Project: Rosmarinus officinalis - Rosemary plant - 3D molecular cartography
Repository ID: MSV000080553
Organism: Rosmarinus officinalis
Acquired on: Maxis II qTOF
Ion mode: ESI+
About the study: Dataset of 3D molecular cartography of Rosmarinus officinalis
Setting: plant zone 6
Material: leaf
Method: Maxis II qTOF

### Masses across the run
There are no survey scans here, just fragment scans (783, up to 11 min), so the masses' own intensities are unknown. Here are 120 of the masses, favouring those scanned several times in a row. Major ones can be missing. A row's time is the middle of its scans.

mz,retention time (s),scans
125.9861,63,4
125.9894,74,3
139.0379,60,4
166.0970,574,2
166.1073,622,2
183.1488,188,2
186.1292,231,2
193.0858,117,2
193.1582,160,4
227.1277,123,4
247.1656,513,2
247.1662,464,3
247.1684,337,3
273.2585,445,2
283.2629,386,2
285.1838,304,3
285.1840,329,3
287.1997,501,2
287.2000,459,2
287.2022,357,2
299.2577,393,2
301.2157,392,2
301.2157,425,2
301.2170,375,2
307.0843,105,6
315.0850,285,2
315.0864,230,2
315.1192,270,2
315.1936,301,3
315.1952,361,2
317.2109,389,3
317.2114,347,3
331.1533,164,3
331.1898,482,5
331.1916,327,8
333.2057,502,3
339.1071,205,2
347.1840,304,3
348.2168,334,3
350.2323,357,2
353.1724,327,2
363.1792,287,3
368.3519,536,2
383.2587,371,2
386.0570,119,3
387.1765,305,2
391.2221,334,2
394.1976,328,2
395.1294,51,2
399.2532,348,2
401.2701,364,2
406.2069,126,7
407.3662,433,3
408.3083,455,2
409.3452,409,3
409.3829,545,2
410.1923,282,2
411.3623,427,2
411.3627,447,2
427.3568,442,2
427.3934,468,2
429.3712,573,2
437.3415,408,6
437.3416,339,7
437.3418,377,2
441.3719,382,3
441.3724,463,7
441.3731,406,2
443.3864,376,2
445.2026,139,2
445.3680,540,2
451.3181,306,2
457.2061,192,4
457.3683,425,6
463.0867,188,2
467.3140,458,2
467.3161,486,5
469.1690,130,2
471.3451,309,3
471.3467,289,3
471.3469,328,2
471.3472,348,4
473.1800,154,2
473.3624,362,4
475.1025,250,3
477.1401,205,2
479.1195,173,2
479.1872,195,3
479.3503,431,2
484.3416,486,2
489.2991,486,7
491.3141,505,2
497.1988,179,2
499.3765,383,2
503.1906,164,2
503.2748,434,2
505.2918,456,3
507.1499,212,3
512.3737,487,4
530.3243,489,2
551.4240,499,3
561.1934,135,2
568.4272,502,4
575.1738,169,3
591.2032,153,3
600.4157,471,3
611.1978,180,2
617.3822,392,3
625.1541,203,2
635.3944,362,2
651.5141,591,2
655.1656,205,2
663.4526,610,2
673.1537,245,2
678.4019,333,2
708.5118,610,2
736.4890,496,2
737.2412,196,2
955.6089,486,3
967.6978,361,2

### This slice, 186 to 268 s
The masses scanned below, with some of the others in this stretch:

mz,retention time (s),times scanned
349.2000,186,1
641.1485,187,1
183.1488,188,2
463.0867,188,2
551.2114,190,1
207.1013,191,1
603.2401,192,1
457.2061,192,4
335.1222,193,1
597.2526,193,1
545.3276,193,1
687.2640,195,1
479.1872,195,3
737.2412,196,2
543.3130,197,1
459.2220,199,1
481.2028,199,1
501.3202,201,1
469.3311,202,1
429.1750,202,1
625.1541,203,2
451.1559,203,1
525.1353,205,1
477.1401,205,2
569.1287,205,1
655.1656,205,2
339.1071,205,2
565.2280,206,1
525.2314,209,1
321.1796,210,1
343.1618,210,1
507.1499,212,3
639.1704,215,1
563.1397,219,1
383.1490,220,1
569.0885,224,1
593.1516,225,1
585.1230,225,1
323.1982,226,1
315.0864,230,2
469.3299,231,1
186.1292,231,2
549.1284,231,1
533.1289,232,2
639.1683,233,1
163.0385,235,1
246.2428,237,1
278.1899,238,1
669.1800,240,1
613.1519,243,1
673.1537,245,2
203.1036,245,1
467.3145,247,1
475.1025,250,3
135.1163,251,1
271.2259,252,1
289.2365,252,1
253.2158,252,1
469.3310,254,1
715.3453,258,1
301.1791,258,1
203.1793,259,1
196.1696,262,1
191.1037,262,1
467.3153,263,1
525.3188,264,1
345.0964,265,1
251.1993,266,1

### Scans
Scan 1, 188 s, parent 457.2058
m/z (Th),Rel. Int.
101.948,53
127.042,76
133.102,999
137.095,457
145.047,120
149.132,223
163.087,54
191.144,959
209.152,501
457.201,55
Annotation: Ion C22H33O10+, likely [M+H]+ of C22H32O10; structure open. Class: Fatty Acyls.
Fragment ions: 133.102: C10H13+ | 137.095: C9H13O+ | 149.132: C11H17+ | 191.144: C13H19O+ | 457.201: C22H33O10+ precursor
Ranked candidates for C22H32O10 [M+H]+: 0.19 CC1=CC(=O)CC(C)(C)C1C=CC(C)OC1OC(COC(=O)CC(=O)O)C(O)C(O)C1O (in silico) | 0.81 not listed

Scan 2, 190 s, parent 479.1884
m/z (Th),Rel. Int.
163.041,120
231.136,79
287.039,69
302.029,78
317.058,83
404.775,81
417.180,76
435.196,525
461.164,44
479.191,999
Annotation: Appears at about the same time as scan 1, and the two masses fit one molecule, C22H32O10, as [M+H]+ there and [M+Na]+ here. That would make the ion C22H32NaO10+.
Fragment ions: 231.136: C13H20NaO2+ | 287.039: C11H11O9+ (loss of C11H21NaO) | 435.196: C21H32NaO8+ (loss of CO2) | 479.191: C22H32NaO10+ precursor
Ranked candidates for C22H32O10 [M+Na]+: 0.14 CC1=CC(=O)CC(C)(C)C1C=CC(C)OC1OC(COC(=O)CC(=O)O)C(O)C(O)C1O (in silico) | 0.86 not listed

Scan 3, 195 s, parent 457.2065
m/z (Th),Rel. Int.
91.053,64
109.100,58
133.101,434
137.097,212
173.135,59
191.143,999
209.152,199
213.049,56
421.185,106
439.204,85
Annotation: Ion C22H33O10+, likely [M+H]+ of C22H32O10; structure open. A better scan would help confirm this.
Fragment ions: 109.100: C8H13+ | 133.101: C10H13+ | 191.143: C13H19O+ | 209.152: C13H21O2+ | 421.185: C22H29O8+ (loss of 2 H2O)
Ranked candidates for C22H32O10 [M+H]+: 0.19 CC1=CC(=O)CC(C)(C)C1C=CC(C)OC1OC(COC(=O)CC(=O)O)C(O)C(O)C1O (in silico) | 0.81 not listed

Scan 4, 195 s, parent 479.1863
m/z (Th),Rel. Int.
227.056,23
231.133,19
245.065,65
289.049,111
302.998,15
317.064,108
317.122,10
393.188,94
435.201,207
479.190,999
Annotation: Elutes with scan 1, and the two masses fit one molecule, C22H32O10, as [M+H]+ there and [M+Na]+ here. The ion is then C22H32NaO10+.
Fragment ions: 227.056: C10H11O6+ | 245.065: C10H13O7+ | 317.064: C14H14NaO7+ (loss of C8H18O3) | 393.188: C19H30NaO7+ (loss of C3H2O3) | 435.201: C21H32NaO8+ (loss of CO2) | 479.190: C22H32NaO10+ precursor
Ranked candidates for C22H32O10 [M+Na]+: 0.16 CC1=CC(=O)CC(C)(C)C1C=CC(C)OC1OC(COC(=O)CC(=O)O)C(O)C(O)C1O (in silico) | 0.84 not listed

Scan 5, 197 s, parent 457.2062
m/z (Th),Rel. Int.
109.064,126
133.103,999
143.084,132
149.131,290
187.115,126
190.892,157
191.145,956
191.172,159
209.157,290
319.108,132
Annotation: Ion formula C22H33O10+; adduct and structure open. A better scan would help confirm this. Much of the strong signal is not assigned to this ion.

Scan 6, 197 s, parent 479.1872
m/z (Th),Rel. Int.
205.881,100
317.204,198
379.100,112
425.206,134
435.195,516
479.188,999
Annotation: Comes out with scan 1, and the two masses fit one molecule, C22H32O10, as [M+H]+ there and [M+Na]+ here. So this ion is probably C22H32NaO10+.
Fragment ions: 379.100: C16H20NaO9+ (loss of C6H12O) | 435.195: C21H32NaO8+ (loss of CO2) | 479.188: C22H32NaO10+ precursor
Ranked candidates for C22H32O10 [M+Na]+: 0.14 CC1=CC(=O)CC(C)(C)C1C=CC(C)OC1OC(COC(=O)CC(=O)O)C(O)C(O)C1O (in silico) | 0.86 not listed

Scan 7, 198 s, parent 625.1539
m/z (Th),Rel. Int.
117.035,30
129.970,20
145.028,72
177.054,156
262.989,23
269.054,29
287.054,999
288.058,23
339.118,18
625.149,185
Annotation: [M+H]+ of C31H28O14; a weak lead is COc1cc(C=CC(=O)OCC2OC(Oc3cc(O)c4c(=O)cc(-c5ccc(O)c(O)c5)oc4c3)C(O)C(O)C2O)ccc1O or something close to it. Class: Flavonoids.
Fragment ions: 145.028: C9H5O2+ | 177.054: C10H9O3+ | 287.054: C15H11O6+ | 625.149: C31H29O14+ precursor
Ranked candidates for C31H28O14 [M+H]+: 0.11 COc1cc(C=CC(=O)OCC2OC(Oc3cc(O)c4c(=O)cc(-c5ccc(O)c(O)c5)oc4c3)C(O)C(O)C2O)ccc1O | 0.89 not listed

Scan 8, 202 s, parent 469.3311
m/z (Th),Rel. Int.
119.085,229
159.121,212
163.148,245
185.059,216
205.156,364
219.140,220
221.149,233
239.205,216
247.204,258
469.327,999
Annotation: Ion formula C30H45O4+; adduct and structure open.

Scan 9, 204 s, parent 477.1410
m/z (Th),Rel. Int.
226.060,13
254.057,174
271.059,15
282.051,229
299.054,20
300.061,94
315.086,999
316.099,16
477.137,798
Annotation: [M+H]+ of C23H24O11: linaroside, COc1ccc(-c2cc(=O)c3c(O)c(OC)c(OC4OC(CO)C(O)C(O)C4O)cc3o2)cc1, or an isomer much like it. Class: Flavonoids.
Fragment ions: 254.057: C15H10O4+• | 282.051: C16H10O5+• | 315.086: C17H15O6+ (loss of C6H10O5) | 477.137: C23H25O11+ precursor

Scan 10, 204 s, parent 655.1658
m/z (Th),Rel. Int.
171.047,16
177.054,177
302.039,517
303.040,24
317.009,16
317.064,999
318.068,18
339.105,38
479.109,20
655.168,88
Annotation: Ion formula C32H31O15+; adduct and structure open. Class: Flavonoids.
Fragment ions: 177.054: C10H9O3+ | 317.064: C16H13O7+ | 655.168: C32H31O15+ precursor

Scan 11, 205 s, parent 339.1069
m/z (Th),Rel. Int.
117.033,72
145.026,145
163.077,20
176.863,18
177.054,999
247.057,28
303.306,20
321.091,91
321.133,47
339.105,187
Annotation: Ion C16H19O8+, likely [M+H-H2O]+ of C16H20O9; structure open. A better scan would help confirm this.
Fragment ions: 117.033: C8H5O+ | 177.054: C10H9O3+ (loss of C6H10O5) | 339.105: C16H19O8+ precursor
Ranked candidates for C16H20O9 [M+H-H2O]+: 0.16 HY-N2723, COc1cc(C=CC(=O)OCC2OC(O)C(O)C(O)C2O)ccc1O | 0.11 Feruloyl Hexoside, COc1cc(C=CC(=O)OC2OC(CO)C(O)C(O)C2O)ccc1O | 0.73 not listed

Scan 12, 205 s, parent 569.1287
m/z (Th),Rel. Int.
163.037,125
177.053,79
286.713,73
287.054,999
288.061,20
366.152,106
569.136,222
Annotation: Ion formula probably C28H25O13+.
Fragment ions: 177.053: C10H9O3+ | 287.054: C15H11O6+
Ranked candidates for C28H24O13 [M+H]+: 0.31 O=C(OCC1OC(Oc2cc3c(O)cc(=O)cc-3oc2-c2ccc(O)c(O)c2)C(O)C(O)C1O)c1ccccc1O | 0.09 Neobignonoside, O=C(OCC1OC(Oc2cc(O)c3c(=O)cc(-c4ccc(O)c(O)c4)oc3c2)C(O)C(O)C1O)c1ccc(O)cc1 | 0.60 not listed

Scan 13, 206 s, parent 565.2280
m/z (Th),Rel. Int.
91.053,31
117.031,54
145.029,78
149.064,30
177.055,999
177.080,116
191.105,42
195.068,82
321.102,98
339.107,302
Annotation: Ion formula probably C28H37O12+.
Fragment ions: 145.029: C9H5O2+ | 177.055: C10H9O3+ | 321.102: C9H21O12+ | 339.107: C16H19O8+
Ranked candidates for C28H36O12 [M+H]+: 0.12 COc1cc(C=CC(=O)OCC2OC(OCCC=CCC3C(=O)CCC3CC(=O)O)C(O)C(O)C2O)ccc1O | 0.88 not listed

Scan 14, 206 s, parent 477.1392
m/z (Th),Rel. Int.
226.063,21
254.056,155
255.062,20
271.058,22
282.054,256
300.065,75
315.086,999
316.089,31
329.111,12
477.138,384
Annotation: Ion formula probably C23H25O11+. A better scan would help confirm this.
Fragment ions: 254.056: C15H10O4+• | 315.086: C17H15O6+ (loss of C6H10O5) | 477.138: C23H25O11+ precursor

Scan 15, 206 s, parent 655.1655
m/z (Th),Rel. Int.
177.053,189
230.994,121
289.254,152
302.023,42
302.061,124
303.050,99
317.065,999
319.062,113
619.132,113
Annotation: Ion formula probably C32H31O15+.
Fragment ions: 177.053: C10H9O3+ | 302.061: C12H14O9+• | 303.050: C15H11O7+ | 317.065: C16H13O7+ | 319.062: C19H11O5+
Ranked candidates for C32H30O15 [M+H]+: 0.17 isorhamnetin 3-O-(6"-O-feruloyl)-glucoside, COc1cc(C=CC(=O)OCC2OC(Oc3c(-c4ccc(O)c(OC)c4)oc4cc(O)cc(O)c4c3=O)C(O)C(O)C2O)ccc1O | 0.08 COc1cc(C=CC(=O)OCC2OC(Oc3cc(O)c4c(=O)c(O)c(-c5ccc(O)c(OC)c5)oc4c3)C(O)C(O)C2O)ccc1O | 0.04 COc1cc(C=CC(=O)OCC2OC(Oc3c(-c4ccc(O)cc4)oc4cc(O)c(OC)c(O)c4c3=O)C(O)C(O)C2O)ccc1O | 0.04 COc1cc(C=CC(=O)OC2C(Oc3c(-c4ccc(O)cc4)oc4c(O)c(OC)cc(O)c4c3=O)OC(CO)C(O)C2O)ccc1O | 0.67 not listed

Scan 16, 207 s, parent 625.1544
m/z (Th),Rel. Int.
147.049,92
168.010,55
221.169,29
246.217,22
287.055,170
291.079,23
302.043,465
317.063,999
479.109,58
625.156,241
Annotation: Ion formula C31H29O14+; adduct and structure open. A better scan would help confirm this.

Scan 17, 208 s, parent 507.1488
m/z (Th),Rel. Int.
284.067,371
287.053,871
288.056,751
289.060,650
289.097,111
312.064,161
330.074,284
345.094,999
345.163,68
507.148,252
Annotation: Ion C24H27O12+, likely [M+H]+ of C24H26O12; structure open.

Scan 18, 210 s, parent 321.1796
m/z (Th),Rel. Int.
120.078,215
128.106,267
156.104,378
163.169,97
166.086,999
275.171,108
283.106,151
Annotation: Ion C17H25N2O4+, likely [M+H]+ of C17H24N2O4; structure open. Class: Carboxylic acids and derivatives.
Fragment ions: 128.106: C7H14NO+ (loss of C10H11NO3) | 166.086: C9H12NO2+ (loss of C8H13NO2)
Ranked candidates for C17H24N2O4 [M+H]+: 0.20 CC(=O)NC(CC(C)C)C(=O)NC(Cc1ccccc1)C(=O)O | 0.16 CCC(C)C(NC(C)=O)C(=O)NC(Cc1ccccc1)C(=O)O (in silico) | 0.64 not listed

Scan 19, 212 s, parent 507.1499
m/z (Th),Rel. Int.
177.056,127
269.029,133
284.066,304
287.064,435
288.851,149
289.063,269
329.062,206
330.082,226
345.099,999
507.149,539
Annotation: Ion formula C24H27O12+; adduct and structure open. A better scan would help confirm this.

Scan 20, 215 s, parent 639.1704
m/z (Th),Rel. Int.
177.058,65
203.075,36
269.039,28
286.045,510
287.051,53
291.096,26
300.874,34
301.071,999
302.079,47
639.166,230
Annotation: Ion formula C32H31O14+; adduct and structure open.
Fragment ions: 286.045: C15H10O6+• | 301.071: C16H13O6+ | 639.166: C32H31O14+ precursor

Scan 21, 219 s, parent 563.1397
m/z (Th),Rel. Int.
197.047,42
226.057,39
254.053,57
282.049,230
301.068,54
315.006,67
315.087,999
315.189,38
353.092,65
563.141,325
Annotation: Ion formula probably C26H27O14+.
Fragment ions: 315.087: C17H15O6+ | 563.141: C26H27O14+ precursor

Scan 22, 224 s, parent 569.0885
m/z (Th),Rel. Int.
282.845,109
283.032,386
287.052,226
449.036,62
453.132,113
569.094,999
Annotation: Candidate ion formulas, none certain: C14H27N4O16P2+, score 0.48; C23H25N2O11S2+, score 0.09. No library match.

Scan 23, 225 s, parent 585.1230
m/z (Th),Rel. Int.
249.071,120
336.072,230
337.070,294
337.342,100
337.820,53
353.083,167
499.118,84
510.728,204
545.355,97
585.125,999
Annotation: Ion formula C26H26NaO14+; adduct and structure open. Another ion of the same compound would help confirm this.

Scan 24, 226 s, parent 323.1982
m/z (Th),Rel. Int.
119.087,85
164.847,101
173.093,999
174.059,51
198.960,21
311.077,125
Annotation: Ion formula C20H28NaO2+; adduct and structure open. Another ion of the same compound would help confirm this.
Fragment ions: 173.093: C10H14NaO+ (loss of C10H14O)

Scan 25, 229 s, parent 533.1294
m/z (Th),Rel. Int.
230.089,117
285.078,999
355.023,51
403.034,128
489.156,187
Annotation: Ion formula probably C25H19F2N8O2S+.
Fragment ions: 489.156: C24H19F2N8O2+ (loss of CS)

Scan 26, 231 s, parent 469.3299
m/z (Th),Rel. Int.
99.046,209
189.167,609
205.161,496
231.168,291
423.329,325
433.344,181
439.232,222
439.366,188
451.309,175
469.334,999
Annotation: Ion formula probably C30H45O4+. Much of the strong signal is not assigned to this ion.

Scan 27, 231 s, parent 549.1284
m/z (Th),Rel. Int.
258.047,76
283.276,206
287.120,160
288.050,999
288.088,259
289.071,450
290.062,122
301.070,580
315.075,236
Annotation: Candidate ion formulas, none certain: C22H31O12P2+, score 0.28. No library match.

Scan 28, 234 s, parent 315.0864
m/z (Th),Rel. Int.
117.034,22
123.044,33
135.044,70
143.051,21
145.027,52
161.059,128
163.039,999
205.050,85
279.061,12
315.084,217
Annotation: Ion formula C17H15O6+; adduct and structure open.
Fragment ions: 135.044: C8H7O2+ (loss of C9H8O4) | 145.027: C9H5O2+ (loss of C8H10O4) | 161.059: C10H9O2+ (loss of C7H6O4) | 163.039: C9H7O3+ (loss of C8H8O3) | 205.050: C11H9O4+ (loss of C6H6O2) | 315.084: C17H15O6+ precursor

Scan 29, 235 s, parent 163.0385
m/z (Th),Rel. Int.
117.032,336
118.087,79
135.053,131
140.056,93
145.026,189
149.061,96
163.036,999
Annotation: Mass differences fit CH2O2 to 117.032. No confident formula. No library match.

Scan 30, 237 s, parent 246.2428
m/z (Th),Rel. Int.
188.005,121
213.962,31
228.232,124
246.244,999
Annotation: Ion C14H32NO2+, likely [M+H]+ of C14H31NO2; structure open.

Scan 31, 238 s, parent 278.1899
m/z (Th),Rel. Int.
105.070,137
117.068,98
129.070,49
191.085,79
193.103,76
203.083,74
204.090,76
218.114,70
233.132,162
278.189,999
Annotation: Ion formula C20H24N+; adduct and structure open. A better scan would help confirm this.

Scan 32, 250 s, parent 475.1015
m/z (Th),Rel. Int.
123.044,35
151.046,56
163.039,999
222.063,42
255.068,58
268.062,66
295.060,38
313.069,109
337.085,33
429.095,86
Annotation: Ion formula probably C26H19O9+.
Fragment ions: 163.039: C9H7O3+ | 313.069: C17H13O6+ (loss of C9H6O3) | 429.095: C25H17O7+ (loss of CH2O2)

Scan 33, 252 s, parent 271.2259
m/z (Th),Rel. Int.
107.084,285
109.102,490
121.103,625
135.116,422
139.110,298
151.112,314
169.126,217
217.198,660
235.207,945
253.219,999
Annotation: Ion formula C16H31O3+; adduct and structure open. Much of the strong signal is not assigned to this ion.

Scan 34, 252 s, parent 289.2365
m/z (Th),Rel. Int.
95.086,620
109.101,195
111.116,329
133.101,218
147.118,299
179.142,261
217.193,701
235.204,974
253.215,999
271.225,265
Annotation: Ion C16H33O4+, likely [M+H]+ of C16H32O4; structure open.
Fragment ions: 95.086: C7H11+ | 109.101: C8H13+ | 111.116: C8H15+ (loss of C8H18O4) | 133.101: C10H13+ | 235.204: C16H27O+ (loss of 3 H2O) | 253.215: C16H29O2+ (loss of 2 H2O) | 271.225: C16H31O3+ (loss of H2O)
Ranked candidates for C16H32O4 [M+H]+: 0.09 10,16-dihydroxyhexadecanoic acid, O=C(O)CCCCCCCCC(O)CCCCCCO | 0.05 9,16-dihydroxy-palmitic acid, O=C(O)CCCCCCCC(O)CCCCCCCO | 0.04 7,16-dihydroxyhexadecanoic acid, O=C(O)CCCCCC(O)CCCCCCCCCO | 0.03 8,16-dihydroxyhexadecanoic acid, O=C(O)CCCCCCC(O)CCCCCCCCO | 0.79 not listed

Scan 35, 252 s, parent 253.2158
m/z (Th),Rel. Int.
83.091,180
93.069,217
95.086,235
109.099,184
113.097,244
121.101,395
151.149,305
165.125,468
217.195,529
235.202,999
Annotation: Elutes with scan 34, and the two masses fit one molecule, C16H32O4, as [M+H]+ there and [M+H-2H2O]+ here. Going by this scan only: Mass differences fit 2 H2O to 217.195. Fragments with one fitting formula: 151.149 C11H19+, 121.101 C9H13+, 95.086 C7H11+, 93.069 C7H9+. No confident formula. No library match.

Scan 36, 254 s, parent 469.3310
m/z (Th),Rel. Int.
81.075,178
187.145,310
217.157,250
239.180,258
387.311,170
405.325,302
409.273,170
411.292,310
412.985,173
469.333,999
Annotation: Ion formula probably C30H45O4+.

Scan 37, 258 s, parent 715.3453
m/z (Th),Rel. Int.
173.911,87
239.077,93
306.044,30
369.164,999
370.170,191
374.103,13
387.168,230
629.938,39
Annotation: Ion formula probably C40H52NaO10+.
Fragment ions: 239.077: C8H15O8+ | 369.164: C29H21+

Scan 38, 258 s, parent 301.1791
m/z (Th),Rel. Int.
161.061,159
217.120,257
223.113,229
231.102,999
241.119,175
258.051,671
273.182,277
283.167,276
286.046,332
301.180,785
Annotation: Ion formula C19H25O3+; adduct and structure open. A better scan would help confirm this.

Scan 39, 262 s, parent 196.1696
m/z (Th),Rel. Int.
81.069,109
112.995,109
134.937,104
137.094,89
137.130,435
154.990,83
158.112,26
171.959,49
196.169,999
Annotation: Ion formula probably C12H22NO+.

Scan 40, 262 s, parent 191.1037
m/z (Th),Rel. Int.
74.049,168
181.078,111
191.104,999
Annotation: Ion formula probably C10H16NaO2+. A better scan would help confirm this.

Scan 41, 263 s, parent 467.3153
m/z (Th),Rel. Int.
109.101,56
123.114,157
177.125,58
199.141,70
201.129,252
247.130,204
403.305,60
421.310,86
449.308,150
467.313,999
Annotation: Mass differences fit CH2O2 to 421.310. Fragments with one fitting formula: 109.101 C8H13+. No confident formula. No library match.

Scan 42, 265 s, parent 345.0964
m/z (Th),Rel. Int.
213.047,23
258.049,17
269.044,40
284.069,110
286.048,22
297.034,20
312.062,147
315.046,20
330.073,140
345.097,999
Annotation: Ion C18H17O7+, likely [M+H]+ of C18H16O7; structure open. Class: Flavonoids.
Fragment ions: 269.044: C15H9O5+ (loss of C3H8O2) | 284.069: C16H12O5+• | 286.048: C15H10O6+• | 312.062: C17H12O6+• | 330.073: C17H14O7+• | 345.097: C18H17O7+ precursor
Ranked candidates for C18H16O7 [M+H]+: 0.50 Cirsilineol, COc1cc(-c2cc(=O)c3c(O)c(OC)c(OC)cc3o2)ccc1O | 0.31 Eupatorin, COc1ccc(-c2cc(=O)c3c(O)c(OC)c(OC)cc3o2)cc1O | 0.19 not listed

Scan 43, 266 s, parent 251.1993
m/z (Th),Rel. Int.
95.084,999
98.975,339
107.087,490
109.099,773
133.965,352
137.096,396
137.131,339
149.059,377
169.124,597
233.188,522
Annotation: Mass differences fit H2O to 233.188. No confident formula. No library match.

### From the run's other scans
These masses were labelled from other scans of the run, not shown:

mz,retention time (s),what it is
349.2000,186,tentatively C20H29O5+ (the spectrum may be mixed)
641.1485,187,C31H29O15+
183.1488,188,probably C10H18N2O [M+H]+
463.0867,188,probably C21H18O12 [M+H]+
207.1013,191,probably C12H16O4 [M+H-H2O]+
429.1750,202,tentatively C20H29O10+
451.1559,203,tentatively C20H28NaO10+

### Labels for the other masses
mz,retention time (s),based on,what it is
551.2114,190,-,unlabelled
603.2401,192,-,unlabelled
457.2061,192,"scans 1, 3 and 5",probably C22H32O10 [M+H]+
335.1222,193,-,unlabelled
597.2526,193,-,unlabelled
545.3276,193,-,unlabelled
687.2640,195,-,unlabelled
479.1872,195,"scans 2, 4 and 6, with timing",probably [M+Na]+ of the molecule that gives 457.2061 (C22H32O10)
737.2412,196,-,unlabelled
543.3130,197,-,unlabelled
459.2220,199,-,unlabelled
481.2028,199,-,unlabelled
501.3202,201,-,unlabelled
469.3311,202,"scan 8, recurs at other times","probably C30H45O4+ (perhaps background, or a peak's tail)"
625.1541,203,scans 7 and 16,"tentatively COc1cc(C=CC(=O)OCC2OC(Oc3cc(O)c4c(=O)cc(-c5ccc(O)c(O)c5)oc4c3)C(O)C(O)C2O)ccc1O or an isomer, C31H28O14 [M+H]+"
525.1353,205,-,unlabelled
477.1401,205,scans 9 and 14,"linaroside or an isomer, C23H24O11 [M+H]+"
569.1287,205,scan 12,tentatively C28H25O13+
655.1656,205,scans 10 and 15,C32H31O15+
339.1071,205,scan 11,probably C16H20O9 [M+H-H2O]+
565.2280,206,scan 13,tentatively C28H37O12+
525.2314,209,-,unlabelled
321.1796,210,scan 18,probably C17H24N2O4 [M+H]+
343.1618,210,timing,probably [M+Na]+ of the molecule that gives 321.1796 (C17H24N2O4)
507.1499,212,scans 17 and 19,probably C24H26O12 [M+H]+
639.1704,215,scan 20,C32H31O14+
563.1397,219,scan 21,tentatively C26H27O14+
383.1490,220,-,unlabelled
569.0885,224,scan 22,unlabelled
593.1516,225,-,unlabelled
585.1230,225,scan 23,probably C26H26NaO14+
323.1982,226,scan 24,probably C20H28NaO2+
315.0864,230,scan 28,C17H15O6+
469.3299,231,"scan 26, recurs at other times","tentatively C30H45O4+ (the spectrum may be mixed) (perhaps background, or a peak's tail)"
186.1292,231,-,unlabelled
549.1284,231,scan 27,unlabelled
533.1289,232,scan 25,tentatively C25H19F2N8O2S+
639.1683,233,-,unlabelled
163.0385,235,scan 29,unlabelled
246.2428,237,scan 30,probably C14H31NO2 [M+H]+
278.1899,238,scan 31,probably C20H24N+
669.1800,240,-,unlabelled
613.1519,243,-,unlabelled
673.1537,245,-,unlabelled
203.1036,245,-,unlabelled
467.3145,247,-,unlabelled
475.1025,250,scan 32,tentatively C26H19O9+
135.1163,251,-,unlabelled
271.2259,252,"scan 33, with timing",probably [M+H-H2O]+ of the molecule that gives 289.2365 (C16H32O4)
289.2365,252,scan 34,probably C16H32O4 [M+H]+
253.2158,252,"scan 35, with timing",probably [M+H-2H2O]+ of the molecule that gives 289.2365 (C16H32O4)
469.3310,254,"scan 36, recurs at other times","tentatively C30H45O4+ (perhaps background, or a peak's tail)"
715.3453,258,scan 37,tentatively C40H52NaO10+
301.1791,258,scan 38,probably C19H25O3+
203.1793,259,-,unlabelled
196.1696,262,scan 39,tentatively C12H22NO+
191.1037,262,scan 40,tentatively C10H16NaO2+
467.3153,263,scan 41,unlabelled
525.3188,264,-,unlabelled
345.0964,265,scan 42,probably C18H16O7 [M+H]+
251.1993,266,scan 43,unlabelled

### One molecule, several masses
- At 192 s, 2 masses probably come from one molecule, C22H32O10: 457.2061 [M+H]+ and 479.1872 [M+Na]+.
- At 210 s, 2 masses probably come from one molecule, C17H24N2O4: 321.1796 [M+H]+ and 343.1618 [M+Na]+.
- At 252 s, 3 masses probably come from one molecule, C16H32O4: 289.2365 [M+H]+, 271.2259 [M+H-H2O]+ and 253.2158 [M+H-2H2O]+.